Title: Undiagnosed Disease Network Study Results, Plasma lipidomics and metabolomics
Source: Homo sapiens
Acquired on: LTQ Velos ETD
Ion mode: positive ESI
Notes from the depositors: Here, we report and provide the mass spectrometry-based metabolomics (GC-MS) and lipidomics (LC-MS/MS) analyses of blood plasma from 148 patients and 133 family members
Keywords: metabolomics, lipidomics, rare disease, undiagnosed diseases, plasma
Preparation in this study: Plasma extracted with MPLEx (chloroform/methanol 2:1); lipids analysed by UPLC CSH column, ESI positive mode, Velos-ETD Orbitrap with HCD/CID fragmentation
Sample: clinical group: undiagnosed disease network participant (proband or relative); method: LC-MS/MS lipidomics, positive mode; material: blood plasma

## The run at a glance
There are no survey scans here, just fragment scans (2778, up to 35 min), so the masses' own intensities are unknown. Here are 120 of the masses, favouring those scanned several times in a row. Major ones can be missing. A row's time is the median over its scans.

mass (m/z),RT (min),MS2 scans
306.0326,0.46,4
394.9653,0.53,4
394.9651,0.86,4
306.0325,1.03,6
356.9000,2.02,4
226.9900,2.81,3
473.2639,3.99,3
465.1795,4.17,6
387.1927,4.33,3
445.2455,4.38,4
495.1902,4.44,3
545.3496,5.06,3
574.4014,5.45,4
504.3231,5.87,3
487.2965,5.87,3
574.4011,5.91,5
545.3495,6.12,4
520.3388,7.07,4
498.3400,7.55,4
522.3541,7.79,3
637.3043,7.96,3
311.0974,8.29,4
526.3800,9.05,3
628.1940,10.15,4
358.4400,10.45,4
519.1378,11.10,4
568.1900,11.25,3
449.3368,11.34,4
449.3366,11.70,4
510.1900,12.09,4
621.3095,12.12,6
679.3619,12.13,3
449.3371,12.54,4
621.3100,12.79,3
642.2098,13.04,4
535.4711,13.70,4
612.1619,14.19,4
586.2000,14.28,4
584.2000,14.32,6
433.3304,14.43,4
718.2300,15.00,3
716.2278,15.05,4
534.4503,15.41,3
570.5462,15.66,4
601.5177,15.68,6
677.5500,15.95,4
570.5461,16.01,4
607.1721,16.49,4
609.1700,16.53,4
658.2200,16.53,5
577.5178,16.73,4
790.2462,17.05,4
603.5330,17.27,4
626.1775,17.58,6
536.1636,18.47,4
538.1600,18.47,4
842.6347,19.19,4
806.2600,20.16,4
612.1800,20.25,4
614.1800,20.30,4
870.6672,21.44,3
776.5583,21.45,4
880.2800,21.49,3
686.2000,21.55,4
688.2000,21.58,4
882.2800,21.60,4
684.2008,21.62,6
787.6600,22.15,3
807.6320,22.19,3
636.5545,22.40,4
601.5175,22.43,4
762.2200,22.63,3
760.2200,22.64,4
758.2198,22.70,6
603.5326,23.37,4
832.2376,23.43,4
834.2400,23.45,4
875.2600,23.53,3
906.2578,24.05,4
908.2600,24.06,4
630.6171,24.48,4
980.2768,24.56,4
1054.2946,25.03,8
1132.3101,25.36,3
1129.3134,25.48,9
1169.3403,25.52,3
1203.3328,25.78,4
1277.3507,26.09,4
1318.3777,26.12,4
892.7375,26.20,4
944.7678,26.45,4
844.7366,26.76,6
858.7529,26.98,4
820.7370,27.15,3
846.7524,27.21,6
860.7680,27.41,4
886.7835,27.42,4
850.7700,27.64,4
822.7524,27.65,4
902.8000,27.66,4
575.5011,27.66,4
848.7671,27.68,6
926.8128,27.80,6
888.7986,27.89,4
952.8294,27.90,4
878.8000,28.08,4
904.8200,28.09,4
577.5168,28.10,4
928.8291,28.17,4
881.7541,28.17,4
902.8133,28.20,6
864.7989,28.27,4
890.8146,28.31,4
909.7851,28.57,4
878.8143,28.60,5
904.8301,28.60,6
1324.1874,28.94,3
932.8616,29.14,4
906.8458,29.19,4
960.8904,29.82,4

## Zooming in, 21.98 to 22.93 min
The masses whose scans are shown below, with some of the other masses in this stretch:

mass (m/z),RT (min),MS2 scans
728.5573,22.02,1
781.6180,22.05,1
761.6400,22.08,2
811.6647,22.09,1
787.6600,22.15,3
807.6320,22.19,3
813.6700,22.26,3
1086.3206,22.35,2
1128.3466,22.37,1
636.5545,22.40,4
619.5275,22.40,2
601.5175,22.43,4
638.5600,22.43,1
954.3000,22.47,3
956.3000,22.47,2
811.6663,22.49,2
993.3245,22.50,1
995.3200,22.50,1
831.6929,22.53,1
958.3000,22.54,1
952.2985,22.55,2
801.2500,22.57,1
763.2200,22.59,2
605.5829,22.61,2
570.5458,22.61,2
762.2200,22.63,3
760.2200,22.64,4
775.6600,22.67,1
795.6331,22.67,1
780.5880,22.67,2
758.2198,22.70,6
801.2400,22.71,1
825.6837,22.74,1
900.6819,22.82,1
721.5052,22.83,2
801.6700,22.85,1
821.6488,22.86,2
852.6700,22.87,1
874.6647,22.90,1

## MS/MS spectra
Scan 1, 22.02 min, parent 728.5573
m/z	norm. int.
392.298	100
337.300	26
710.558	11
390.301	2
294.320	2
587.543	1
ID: Tentative composition C41H79NO7P+. A better scan would help confirm this.

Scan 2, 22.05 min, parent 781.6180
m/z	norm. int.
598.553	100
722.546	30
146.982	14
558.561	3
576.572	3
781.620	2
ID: Ion C43H87N2NaO6P+, likely [M+Na]+ of C43H87N2O6P; structure open. Class: Sphingolipids.
Assigned peaks:
781.620: C43H87N2NaO6P+ (precursor)
722.546: C40H78NNaO6P+
146.982: C2H5NaO4P+

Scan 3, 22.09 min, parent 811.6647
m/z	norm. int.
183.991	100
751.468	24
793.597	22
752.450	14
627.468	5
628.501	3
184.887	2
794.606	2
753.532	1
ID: Tentative composition C47H92N2O6P+.
Assigned peaks:
183.991: C7H5O4P+•

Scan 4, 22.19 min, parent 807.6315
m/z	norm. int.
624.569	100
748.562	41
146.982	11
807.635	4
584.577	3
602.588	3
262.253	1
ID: Tentatively the lipid SM 40:2;O2 (C45H89N2O6P, [M+Na]+).
Assigned peaks:
807.635: C45H89N2NaO6P+ (precursor)
748.562: C42H80NNaO6P+
146.982: C2H5NaO4P+

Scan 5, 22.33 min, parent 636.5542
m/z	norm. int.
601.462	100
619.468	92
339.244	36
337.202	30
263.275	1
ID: Ion formula C39H74NO5+; adduct and structure open. A better scan would help confirm this. Some main peaks are unassigned, so the spectrum may be mixed.

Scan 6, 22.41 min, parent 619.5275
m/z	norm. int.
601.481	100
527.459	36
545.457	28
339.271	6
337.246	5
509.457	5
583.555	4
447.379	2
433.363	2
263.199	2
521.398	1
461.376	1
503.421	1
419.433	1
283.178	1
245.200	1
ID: Tentative composition C39H71O5+. This ion alone may not settle the call. Some main peaks are unassigned, so the spectrum may be mixed.

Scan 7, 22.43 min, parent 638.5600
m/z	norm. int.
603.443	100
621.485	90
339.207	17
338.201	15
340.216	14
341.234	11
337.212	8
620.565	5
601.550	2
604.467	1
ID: Reads as inorganic or metal-containing ion. A better scan would help confirm this.

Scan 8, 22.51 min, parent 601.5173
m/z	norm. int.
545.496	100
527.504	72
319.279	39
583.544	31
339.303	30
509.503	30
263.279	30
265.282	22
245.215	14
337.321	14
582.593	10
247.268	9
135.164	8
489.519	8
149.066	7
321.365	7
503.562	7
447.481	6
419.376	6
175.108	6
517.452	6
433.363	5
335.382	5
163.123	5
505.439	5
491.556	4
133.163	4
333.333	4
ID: Tentative composition C39H69O4+. A better scan would help confirm this.

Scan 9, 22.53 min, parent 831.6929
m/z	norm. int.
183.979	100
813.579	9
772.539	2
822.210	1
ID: Ion C47H96N2O7P+, likely [M+H]+ of C47H95N2O7P; structure open. A better scan would help confirm this.

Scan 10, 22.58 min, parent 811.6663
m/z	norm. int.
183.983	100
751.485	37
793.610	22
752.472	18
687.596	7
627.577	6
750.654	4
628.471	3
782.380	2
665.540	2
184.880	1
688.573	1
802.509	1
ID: Ion formula C47H92N2O6P+; adduct and structure open. A better scan would help confirm this. Some main peaks are unassigned, so the spectrum may be mixed.

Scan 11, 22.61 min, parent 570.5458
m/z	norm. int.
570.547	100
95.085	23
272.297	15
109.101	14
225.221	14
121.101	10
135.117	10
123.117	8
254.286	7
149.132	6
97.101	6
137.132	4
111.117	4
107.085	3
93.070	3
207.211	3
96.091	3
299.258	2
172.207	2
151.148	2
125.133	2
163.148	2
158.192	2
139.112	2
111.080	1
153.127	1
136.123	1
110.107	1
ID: Small ions: 163.148 C12H19+, 153.127 C10H17O+, 151.148 C11H19+, 149.132 C11H17+, 139.112 C9H15O+, 137.132 C10H17+, 135.117 C10H15+, 125.133 C9H17+, 123.117 C9H15+, 121.101 C9H13+, 111.117 C8H15+, 111.080 C7H11O+, 109.101 C8H13+, 107.085 C8H11+, 97.101 C7H13+, 95.085 C7H11+, 93.070 C7H9+. Formula: undetermined. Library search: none.

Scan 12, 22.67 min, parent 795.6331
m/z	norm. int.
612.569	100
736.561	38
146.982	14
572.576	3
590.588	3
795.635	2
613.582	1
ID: Ion C44H89N2NaO6P+, likely [M+Na]+ of C44H89N2O6P; structure open. Class: Sphingolipids.
Assigned peaks:
795.635: C44H89N2NaO6P+ (precursor)
736.561: C41H80NNaO6P+
146.982: C2H5NaO4P+

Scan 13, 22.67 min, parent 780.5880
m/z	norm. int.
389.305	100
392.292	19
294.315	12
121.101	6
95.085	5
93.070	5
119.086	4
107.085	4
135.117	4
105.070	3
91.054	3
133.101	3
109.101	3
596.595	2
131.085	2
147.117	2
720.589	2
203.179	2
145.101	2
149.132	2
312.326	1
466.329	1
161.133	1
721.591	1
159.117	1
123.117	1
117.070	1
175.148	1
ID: Ion formula C45H83NO7P+; adduct and structure open. Class: Glycerophospholipids.
Assigned peaks:
392.292: C20H43NO4P+
389.305: C25H41O3+
294.315: C20H40N+
121.101: C9H13+
95.085: C7H11+
93.070: C7H9+

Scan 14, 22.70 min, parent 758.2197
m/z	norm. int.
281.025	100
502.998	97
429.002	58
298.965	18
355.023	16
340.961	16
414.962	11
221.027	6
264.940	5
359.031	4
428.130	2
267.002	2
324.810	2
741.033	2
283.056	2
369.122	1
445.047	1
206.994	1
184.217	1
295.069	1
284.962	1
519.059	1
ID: Reads as siloxane background ion. A better scan would help confirm this.

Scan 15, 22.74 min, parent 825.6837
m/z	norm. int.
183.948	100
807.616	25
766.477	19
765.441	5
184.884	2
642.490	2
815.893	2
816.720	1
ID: Tentative composition C48H94N2O6P+. A better scan would help confirm this. Some main peaks are unassigned, so the spectrum may be mixed.

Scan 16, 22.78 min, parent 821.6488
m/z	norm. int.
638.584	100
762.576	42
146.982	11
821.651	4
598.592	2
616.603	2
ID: Ion C46H91N2NaO6P+, likely [M+Na]+ of C46H91N2O6P; structure open. Class: Sphingolipids.
Assigned peaks:
821.651: C46H91N2NaO6P+ (precursor)
762.576: C43H82NNaO6P+
146.982: C2H5NaO4P+

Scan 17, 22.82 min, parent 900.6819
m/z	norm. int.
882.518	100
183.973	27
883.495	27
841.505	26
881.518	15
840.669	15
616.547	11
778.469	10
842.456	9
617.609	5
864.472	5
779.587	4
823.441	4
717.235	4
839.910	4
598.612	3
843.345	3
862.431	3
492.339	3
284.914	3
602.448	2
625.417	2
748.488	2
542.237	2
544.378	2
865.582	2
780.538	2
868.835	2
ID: Tentative composition C54H95NO7P+. A better scan would help confirm this. Some main peaks are unassigned, so the spectrum may be mixed.

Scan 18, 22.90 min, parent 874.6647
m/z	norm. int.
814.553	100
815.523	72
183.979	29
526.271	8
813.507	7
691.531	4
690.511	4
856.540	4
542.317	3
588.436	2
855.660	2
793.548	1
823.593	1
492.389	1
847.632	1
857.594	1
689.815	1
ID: Tentative composition C52H93NO7P+. A better scan would help confirm this. Some main peaks are unassigned, so the spectrum may be mixed.

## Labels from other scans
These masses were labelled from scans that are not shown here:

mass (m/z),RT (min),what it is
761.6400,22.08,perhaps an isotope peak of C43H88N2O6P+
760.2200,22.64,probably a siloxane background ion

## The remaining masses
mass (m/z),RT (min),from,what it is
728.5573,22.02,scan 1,tentatively C41H79NO7P+
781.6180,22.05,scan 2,probably C43H87N2O6P [M+Na]+
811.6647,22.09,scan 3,tentatively C47H92N2O6P+
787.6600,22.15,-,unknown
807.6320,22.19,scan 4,"tentatively SM 40:2;O2, C45H89N2O6P [M+Na]+"
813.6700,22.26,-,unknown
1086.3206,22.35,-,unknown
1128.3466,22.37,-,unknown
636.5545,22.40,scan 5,probably C39H74NO5+ (the spectrum may be mixed)
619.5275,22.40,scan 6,tentatively C39H71O5+ (the spectrum may be mixed)
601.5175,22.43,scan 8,tentatively C39H69O4+
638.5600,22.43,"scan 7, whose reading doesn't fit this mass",unknown
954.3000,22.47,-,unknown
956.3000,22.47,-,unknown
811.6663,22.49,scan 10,probably C47H92N2O6P+ (the spectrum may be mixed)
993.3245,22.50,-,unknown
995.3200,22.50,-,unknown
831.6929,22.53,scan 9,probably C47H95N2O7P [M+H]+
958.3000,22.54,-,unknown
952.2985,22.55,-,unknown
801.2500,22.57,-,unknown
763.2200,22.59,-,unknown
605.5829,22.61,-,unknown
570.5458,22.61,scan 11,unknown
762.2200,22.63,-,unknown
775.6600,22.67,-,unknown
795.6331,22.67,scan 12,probably C44H89N2O6P [M+Na]+
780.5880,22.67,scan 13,C45H83NO7P+
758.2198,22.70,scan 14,probably a siloxane background ion
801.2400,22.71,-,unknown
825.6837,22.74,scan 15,tentatively C48H94N2O6P+ (the spectrum may be mixed)
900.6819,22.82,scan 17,tentatively C54H95NO7P+ (the spectrum may be mixed)
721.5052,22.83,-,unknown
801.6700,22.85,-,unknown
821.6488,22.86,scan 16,probably C46H91N2O6P [M+Na]+
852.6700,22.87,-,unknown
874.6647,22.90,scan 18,tentatively C52H93NO7P+ (the spectrum may be mixed)